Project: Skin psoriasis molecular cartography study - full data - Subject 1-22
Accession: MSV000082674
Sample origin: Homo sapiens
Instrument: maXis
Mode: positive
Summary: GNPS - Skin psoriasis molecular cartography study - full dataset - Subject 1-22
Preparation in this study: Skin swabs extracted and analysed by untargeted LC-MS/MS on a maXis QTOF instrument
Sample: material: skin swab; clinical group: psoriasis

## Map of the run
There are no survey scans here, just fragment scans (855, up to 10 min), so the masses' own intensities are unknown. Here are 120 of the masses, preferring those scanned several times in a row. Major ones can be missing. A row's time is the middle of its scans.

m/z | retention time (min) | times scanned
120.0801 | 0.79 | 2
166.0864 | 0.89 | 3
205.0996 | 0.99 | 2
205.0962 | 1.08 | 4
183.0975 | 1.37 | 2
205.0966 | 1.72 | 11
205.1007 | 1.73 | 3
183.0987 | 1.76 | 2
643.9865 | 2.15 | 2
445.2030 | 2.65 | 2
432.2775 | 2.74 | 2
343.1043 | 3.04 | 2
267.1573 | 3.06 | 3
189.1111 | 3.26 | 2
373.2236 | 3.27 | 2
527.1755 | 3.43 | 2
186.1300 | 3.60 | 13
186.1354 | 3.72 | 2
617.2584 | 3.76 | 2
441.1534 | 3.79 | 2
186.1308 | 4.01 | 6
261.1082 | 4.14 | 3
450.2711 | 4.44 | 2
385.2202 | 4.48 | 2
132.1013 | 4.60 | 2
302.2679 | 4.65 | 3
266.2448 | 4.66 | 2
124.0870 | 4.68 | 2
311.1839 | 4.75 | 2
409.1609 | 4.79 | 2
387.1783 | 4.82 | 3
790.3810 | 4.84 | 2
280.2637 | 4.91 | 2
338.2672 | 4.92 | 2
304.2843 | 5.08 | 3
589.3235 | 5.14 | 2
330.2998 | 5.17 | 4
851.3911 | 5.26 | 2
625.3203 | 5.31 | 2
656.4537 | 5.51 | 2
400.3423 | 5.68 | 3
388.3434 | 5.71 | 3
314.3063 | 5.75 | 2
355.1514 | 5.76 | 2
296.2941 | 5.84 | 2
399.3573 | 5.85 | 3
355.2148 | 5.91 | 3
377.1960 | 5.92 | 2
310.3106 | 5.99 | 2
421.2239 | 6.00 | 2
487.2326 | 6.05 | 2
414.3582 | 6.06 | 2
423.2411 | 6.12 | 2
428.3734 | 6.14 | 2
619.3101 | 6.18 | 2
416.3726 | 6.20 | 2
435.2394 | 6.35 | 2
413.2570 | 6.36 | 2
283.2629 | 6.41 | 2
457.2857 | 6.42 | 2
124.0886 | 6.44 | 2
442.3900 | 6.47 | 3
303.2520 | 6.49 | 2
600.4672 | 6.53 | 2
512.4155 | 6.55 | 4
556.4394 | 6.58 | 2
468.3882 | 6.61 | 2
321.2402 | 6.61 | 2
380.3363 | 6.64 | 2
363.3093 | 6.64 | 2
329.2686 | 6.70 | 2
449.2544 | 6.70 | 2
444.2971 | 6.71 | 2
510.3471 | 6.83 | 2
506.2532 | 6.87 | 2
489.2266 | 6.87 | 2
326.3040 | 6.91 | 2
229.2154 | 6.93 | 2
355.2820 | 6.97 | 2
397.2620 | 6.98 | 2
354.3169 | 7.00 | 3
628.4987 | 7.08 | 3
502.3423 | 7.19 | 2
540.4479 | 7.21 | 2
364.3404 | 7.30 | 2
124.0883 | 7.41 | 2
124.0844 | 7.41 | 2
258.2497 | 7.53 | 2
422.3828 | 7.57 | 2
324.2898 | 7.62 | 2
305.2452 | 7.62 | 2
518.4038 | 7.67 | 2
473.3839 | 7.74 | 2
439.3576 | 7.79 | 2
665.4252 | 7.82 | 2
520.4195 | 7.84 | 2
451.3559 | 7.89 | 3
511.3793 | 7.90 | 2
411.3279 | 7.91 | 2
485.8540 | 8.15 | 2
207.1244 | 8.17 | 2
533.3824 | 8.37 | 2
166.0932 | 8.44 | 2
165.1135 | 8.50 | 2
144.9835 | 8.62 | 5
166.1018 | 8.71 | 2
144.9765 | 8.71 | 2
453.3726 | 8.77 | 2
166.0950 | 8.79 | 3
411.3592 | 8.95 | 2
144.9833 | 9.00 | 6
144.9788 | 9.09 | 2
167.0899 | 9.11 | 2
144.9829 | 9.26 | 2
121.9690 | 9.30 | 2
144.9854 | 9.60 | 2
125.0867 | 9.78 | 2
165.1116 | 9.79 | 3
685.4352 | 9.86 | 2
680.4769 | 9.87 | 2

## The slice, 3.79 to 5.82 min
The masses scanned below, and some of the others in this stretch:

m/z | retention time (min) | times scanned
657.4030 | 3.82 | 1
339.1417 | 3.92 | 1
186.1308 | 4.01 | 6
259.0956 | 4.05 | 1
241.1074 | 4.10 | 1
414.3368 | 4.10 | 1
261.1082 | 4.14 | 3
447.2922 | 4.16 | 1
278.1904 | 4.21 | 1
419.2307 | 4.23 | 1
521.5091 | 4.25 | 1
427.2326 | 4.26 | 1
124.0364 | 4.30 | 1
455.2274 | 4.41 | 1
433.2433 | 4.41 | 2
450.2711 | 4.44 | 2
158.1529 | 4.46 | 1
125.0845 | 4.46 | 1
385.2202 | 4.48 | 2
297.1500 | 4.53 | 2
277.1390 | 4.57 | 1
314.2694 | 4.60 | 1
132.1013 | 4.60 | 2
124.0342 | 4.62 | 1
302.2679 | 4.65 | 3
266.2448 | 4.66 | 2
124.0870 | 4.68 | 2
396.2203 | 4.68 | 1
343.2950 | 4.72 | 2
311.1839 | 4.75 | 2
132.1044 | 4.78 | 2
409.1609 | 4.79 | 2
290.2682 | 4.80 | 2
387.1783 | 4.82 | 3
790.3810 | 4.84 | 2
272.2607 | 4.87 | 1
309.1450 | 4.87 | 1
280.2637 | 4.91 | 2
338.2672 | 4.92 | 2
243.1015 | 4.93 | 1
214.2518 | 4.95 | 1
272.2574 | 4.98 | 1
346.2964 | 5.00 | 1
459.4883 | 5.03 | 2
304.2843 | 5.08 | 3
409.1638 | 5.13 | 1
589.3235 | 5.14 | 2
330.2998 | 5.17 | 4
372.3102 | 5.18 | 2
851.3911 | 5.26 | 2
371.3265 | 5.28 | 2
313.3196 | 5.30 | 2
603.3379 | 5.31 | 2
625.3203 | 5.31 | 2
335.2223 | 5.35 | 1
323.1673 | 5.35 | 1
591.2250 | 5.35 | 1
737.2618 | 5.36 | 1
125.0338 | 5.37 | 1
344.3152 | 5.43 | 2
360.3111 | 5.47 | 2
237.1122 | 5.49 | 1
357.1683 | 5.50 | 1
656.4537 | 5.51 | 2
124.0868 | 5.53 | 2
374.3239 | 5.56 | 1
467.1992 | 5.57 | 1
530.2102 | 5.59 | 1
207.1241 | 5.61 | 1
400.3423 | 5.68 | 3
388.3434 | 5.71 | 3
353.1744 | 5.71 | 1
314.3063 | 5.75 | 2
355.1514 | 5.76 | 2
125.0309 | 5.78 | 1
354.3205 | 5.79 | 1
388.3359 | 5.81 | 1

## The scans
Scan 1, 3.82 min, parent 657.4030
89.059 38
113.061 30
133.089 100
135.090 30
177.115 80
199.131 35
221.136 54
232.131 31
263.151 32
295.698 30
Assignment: Small ions: 89.059 C4H9O2+.

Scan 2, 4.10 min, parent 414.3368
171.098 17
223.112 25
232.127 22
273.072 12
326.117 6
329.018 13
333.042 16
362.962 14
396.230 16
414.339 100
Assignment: Best ion formula, uncertain: C27H44NO2+.

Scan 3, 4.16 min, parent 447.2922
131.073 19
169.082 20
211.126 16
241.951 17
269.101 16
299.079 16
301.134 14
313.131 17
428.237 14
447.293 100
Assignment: Best ion formula, uncertain: C21H44NaO8+. This ion alone may not settle the call. Much of the strong signal is not assigned to this ion.

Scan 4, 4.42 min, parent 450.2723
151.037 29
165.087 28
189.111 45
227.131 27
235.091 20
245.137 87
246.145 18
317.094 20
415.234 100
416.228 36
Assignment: The ion is C21H40NO9+. Likely class: Glycerolipids. A better scan would help confirm this.
Peak assignments:
- m/z 189.111 C9H17O4+
- m/z 227.131 C15H17NO+•
- m/z 245.137 C12H21O5+
- m/z 415.234 C21H35O8+
- m/z 416.228 C20H34NO8+

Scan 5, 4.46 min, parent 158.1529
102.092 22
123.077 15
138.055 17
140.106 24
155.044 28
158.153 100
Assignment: Best ion formula, uncertain: C9H20NO+. A better scan would help confirm this.

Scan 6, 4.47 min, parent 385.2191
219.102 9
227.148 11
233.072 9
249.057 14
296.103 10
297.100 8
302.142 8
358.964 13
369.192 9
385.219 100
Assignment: Best ion formula, uncertain: C20H33O7+. A better scan would help confirm this.

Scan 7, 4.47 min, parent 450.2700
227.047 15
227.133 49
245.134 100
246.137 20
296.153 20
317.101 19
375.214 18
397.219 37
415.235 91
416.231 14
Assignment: Best ion formula, uncertain: C21H40NO9+.
Peak assignments:
- m/z 245.134 C19H17+
- m/z 397.219 C21H33O7+
- m/z 415.235 C21H35O8+
- m/z 416.231 C20H34NO8+

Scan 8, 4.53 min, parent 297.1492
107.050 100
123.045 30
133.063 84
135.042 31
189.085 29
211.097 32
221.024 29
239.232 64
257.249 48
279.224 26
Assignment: Best ion formula, uncertain: C19H21O3+. Much of the strong signal is not assigned to this ion.

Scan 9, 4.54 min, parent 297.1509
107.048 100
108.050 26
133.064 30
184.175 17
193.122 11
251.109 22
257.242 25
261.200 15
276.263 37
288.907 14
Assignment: Best ion formula, uncertain: C16H25O3S+. A better scan would help confirm this.

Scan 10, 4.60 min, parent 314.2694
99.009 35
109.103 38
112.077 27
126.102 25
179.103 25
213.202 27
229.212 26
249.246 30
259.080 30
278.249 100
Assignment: The ion is C18H36NO3+. Much of the strong signal is not assigned to this ion.

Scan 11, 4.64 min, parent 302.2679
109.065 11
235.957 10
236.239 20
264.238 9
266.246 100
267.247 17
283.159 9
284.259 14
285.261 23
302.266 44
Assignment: Best ion formula, uncertain: C17H36NO3+.
Peak assignments:
- m/z 109.065 C7H9O+
- m/z 236.239 C16H30N+
- m/z 266.246 C17H32NO+
- m/z 284.259 C17H34NO2+
- m/z 302.266 precursor
Chance of each structure for C17H35NO3 [M+H]+:
- 0.14 2-dodecyl-5-(hydroxymethyl)pyrrolidine-3,4-diol, CCCCCCCCCCCCC1NC(CO)C(O)C1O
- 0.11 2-(1-hydroxytridecyl)pyrrolidine-3,4-diol, CCCCCCCCCCCCC(O)C1NCC(O)C1O
- 0.04 4-(decylamino)-6-methylcyclohexane-1,2,3-triol, CCCCCCCCCCNC1CC(C)C(O)C(O)C1O
- 0.71 none of these

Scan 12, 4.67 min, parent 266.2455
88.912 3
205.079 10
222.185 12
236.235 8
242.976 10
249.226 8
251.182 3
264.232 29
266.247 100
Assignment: The ion is C17H32NO+. A better scan would help confirm this.

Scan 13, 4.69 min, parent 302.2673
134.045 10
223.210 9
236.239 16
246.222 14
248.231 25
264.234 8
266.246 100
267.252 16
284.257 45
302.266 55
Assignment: Tentative formulas, best first: C17H36NO3+, score 0.78. Top candidate: [M+H]+ of C17H35NO3. Under C17H36NO3+: fragments: 284.257 C17H34NO2+, 266.246 C17H32NO+. Neutral losses: H2O to 284.257, 2 H2O to 266.246.

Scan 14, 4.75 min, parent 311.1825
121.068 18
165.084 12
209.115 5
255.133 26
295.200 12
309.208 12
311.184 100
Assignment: Best ion formula, uncertain: C17H27O5+. A better scan would help confirm this.

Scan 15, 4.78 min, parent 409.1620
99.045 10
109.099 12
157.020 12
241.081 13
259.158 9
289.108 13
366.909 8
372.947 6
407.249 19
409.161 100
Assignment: Best ion formula, uncertain: C22H26NaO6+. This ion alone may not settle the call.

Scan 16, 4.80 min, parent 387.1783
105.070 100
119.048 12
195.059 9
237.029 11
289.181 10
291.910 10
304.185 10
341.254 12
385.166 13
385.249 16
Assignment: Ion C22H27O6+, likely [M+H]+ of C22H26O6; structure open. A better scan would help confirm this.
Peak assignments:
- m/z 105.070 C8H9+
- m/z 119.048 C8H7O+
- m/z 289.181 C18H25O3+
Chance of each structure for C22H26O6 [M+H]+:
- 0.42 Cc1ccc(C2OC3COC(c4ccc(C)cc4)OC3C(C(O)CO)O2)cc1
- 0.06 Cc1ccccc1C1OC2COC(c3ccccc3C)OC2C(C(O)CO)O1
- 0.03 Cc1ccc(C2OCC(C3OC(c4ccc(C)cc4)OC3C(O)CO)O2)cc1
- 0.03 Cc1ccc(C2OCC(C(O)C(O)C3COC(c4ccc(C)cc4)O3)O2)cc1
- 0.46 none of these

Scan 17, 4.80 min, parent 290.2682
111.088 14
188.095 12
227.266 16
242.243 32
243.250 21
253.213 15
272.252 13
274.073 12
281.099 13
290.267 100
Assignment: Best ion formula, uncertain: C16H36NO3+. A better scan would help confirm this. Much of the strong signal is not assigned to this ion.

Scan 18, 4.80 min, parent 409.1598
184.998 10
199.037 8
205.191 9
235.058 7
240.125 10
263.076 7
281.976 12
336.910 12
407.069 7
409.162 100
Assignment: Elutes with scan 16, and together they fit one molecule, C22H26O6, as [M+H]+ there and [M+Na]+ here. That would make the ion C22H26NaO6+.

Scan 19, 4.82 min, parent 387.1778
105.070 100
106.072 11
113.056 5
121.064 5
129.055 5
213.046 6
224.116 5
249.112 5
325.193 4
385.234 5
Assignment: Ion C22H27O6+, likely [M+H]+ of C22H26O6; structure open.
Peak assignments:
- m/z 105.070 C8H9+
- m/z 121.064 C8H9O+
- m/z 129.055 C6H9O3+
- m/z 249.112 C14H17O4+
Chance of each structure for C22H26O6 [M+H]+:
- 0.49 Cc1ccc(C2OC3COC(c4ccc(C)cc4)OC3C(C(O)CO)O2)cc1
- 0.05 Cc1ccc(C2OCC(C3OC(c4ccc(C)cc4)OC3C(O)CO)O2)cc1
- 0.03 Cc1ccc(C2OCC(C(O)C(O)C3COC(c4ccc(C)cc4)O3)O2)cc1
- 0.43 none of these

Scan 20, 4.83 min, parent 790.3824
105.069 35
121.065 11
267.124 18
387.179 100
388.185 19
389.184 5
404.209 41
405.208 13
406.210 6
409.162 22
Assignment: Comes out with scan 16, and together they fit one molecule, C22H26O6, as [M+H]+ there and [2M+NH4]+ here. The ion is then C44H56NO12+.
Peak assignments:
- m/z 105.069 C8H9+
- m/z 121.065 C8H9O+
- m/z 267.124 C14H19O5+
- m/z 387.179 C22H27O6+
- m/z 404.209 C22H30NO6+
- m/z 405.208 C26H29O4+
- m/z 409.162 C24H25O6+

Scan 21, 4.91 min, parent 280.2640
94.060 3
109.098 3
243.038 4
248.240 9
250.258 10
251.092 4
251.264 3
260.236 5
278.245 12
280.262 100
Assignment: Best ion formula, uncertain: C18H34NO+.

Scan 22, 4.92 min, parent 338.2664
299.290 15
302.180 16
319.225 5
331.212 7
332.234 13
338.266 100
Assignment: Best ion formula, uncertain: C20H36NO3+. A better scan would help confirm this.

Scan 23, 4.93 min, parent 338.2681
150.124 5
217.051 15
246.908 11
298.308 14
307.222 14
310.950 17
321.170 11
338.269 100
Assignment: Best ion formula, uncertain: C20H36NO3+.

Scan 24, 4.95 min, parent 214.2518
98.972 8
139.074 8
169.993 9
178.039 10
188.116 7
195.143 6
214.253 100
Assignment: Best ion formula, uncertain: C14H32N+.

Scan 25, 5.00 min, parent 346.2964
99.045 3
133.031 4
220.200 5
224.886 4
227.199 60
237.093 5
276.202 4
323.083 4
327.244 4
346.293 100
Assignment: Best ion formula, uncertain: C19H40NO4+. A better scan would help confirm this.
Peak assignments:
- m/z 227.199 C14H27O2+
- m/z 346.293 precursor

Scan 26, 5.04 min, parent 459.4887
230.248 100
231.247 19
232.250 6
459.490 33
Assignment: Best ion formula, uncertain: C28H63N2O2+. A better scan would help confirm this.
Peak assignments:
- m/z 230.248 C14H32NO+
- m/z 459.490 precursor

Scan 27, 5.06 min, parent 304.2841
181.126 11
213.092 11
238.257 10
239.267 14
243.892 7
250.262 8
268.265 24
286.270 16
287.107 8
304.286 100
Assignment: Best ion formula, uncertain: C17H38NO3+.

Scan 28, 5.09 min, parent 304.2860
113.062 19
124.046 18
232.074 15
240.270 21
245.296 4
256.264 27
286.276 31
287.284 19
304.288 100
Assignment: Tentative formulas, best first: C17H38NO3+, score 0.61. Top candidate: [M+H]+ of C17H37NO3. Under C17H38NO3+: fragments: 286.276 C17H36NO2+, 256.264 C16H34NO+, 240.270 C16H34N+. Neutral losses: H2O to 286.276, CH2O2 + H2O to 240.270.

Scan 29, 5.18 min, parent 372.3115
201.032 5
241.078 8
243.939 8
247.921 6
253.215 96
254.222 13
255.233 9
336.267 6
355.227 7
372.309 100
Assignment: Best ion formula, uncertain: C21H42NO4+.
Peak assignments:
- m/z 253.215 C16H29O2+
- m/z 255.233 C16H31O2+
- m/z 372.309 precursor

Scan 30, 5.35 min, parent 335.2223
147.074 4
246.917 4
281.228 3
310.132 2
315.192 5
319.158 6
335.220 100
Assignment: Best ion formula, uncertain: C20H31O4+. A better scan would help confirm this.

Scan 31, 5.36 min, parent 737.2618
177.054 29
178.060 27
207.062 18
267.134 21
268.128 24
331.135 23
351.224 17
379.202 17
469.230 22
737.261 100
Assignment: Best ion formula, uncertain: C40H42NaO12+. This ion alone may not settle the call.
Peak assignments:
- m/z 177.054 C10H9O3+
- m/z 207.062 C9H12NaO4+
- m/z 267.134 C16H20NaO2+
- m/z 379.202 C26H28NaO+
- m/z 737.261 precursor

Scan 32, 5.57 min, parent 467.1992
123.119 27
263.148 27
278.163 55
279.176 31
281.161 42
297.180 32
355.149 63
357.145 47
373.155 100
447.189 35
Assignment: Tentatively Clobetasol propionate, CCC(=O)OC1(C(=O)CCl)C(C)CC2C3CCC4=CC(=O)C=CC4(C)C3(F)C(O)CC21C (C25H32ClFO5, [M+H]+). Likely class: Steroids and steroid derivatives.
Peak assignments:
- m/z 279.176 C17H24FO2+
- m/z 297.180 C18H27ClF+
- m/z 355.149 C19H25ClFO3+
- m/z 357.145 C18H26ClO5+
- m/z 447.189 C25H32ClO5+
Chance of each structure for C25H32ClFO5 [M+H]+:
- 0.57 Clobetasol propionate, CCC(=O)OC1(C(=O)CCl)C(C)CC2C3CCC4=CC(=O)C=CC4(C)C3(F)C(O)CC21C
- 0.43 none of these

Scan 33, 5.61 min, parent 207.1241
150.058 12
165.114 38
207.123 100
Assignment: Best ion formula, uncertain: C10H15N4O+. This ion alone may not settle the call.
Peak assignments:
- m/z 165.114 C8H13N4+
- m/z 207.123 precursor

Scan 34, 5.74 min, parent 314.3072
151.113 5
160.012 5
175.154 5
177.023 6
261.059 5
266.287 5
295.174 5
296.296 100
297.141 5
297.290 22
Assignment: Ion C19H40NO2+, likely [M+H]+ of C19H39NO2; structure open. A better scan would help confirm this.
Peak assignments:
- m/z 151.113 C10H15O+
- m/z 296.296 C19H38NO+

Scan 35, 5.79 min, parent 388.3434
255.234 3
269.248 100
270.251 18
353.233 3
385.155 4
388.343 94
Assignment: The ion is C22H46NO4+. A better scan would help confirm this.
Peak assignments:
- m/z 269.248 C17H33O2+
- m/z 388.343 precursor

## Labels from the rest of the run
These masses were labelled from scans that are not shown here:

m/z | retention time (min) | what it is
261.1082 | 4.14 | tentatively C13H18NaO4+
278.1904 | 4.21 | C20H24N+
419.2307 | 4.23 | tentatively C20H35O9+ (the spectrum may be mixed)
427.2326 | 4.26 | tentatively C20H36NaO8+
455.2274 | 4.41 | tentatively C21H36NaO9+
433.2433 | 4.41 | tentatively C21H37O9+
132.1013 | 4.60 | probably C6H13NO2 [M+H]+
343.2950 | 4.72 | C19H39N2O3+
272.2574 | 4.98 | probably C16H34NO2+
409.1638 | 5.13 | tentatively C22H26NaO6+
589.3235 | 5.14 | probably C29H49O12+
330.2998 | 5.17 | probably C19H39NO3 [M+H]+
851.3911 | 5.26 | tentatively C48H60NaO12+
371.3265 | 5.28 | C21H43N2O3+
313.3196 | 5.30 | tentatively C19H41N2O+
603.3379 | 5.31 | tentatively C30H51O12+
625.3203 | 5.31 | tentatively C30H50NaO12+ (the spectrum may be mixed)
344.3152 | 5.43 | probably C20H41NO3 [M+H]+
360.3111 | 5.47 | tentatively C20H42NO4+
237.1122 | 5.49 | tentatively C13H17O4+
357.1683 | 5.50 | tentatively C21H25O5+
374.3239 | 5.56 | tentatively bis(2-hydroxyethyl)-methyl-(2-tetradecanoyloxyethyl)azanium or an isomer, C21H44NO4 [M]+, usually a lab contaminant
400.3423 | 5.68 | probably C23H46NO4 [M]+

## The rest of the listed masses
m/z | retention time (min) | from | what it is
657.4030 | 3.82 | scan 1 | unlabelled
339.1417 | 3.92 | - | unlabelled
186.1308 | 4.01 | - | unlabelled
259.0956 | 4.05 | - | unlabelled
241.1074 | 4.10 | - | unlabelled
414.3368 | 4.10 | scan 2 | tentatively C27H44NO2+
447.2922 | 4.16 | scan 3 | tentatively C21H44NaO8+ (the spectrum may be mixed)
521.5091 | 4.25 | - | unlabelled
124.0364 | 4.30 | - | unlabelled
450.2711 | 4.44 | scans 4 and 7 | probably C21H40NO9+
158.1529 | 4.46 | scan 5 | tentatively C9H20NO+
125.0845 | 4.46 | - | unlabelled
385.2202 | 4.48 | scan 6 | tentatively C20H33O7+
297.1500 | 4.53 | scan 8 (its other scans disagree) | tentatively C19H21O3+ (the spectrum may be mixed)
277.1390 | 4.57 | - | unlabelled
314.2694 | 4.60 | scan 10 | probably C18H36NO3+ (the spectrum may be mixed)
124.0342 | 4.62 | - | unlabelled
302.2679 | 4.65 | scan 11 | tentatively C17H36NO3+
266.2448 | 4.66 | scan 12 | probably C17H32NO+
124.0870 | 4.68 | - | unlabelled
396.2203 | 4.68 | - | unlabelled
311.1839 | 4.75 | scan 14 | tentatively C17H27O5+
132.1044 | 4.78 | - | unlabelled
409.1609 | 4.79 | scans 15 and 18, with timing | probably [M+Na]+ of the molecule that gives 387.1783 (C22H26O6)
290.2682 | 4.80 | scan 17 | tentatively C16H36NO3+ (the spectrum may be mixed)
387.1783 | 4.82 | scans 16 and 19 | probably C22H26O6 [M+H]+
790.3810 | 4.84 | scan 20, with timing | probably [2M+NH4]+ of the molecule that gives 387.1783 (C22H26O6)
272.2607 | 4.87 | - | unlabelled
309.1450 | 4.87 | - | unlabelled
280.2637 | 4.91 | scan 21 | tentatively C18H34NO+
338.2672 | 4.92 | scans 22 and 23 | tentatively C20H36NO3+
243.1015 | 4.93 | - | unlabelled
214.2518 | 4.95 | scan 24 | tentatively C14H32N+
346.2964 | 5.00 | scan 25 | tentatively C19H40NO4+
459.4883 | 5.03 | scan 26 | tentatively C28H63N2O2+
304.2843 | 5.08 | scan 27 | tentatively C17H38NO3+
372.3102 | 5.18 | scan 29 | tentatively C21H42NO4+
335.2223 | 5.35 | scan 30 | tentatively C20H31O4+
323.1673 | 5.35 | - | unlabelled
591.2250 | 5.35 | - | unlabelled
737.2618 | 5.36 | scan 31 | tentatively C40H42NaO12+
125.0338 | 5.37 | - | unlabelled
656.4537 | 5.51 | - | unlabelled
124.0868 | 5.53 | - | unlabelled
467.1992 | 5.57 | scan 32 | tentatively Clobetasol propionate, C25H32ClFO5 [M+H]+
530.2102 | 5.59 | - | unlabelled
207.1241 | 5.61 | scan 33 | tentatively C10H15N4O+
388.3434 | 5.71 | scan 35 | probably C22H46NO4+
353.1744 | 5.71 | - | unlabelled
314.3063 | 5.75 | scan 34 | probably C19H39NO2 [M+H]+
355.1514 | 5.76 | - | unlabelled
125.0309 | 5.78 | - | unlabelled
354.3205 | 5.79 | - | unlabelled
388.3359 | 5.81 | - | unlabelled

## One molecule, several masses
- At 4.82 min, 3 masses probably come from one molecule, C22H26O6: 387.1783 [M+H]+, 409.1609 [M+Na]+ and 790.3810 [2M+NH4]+.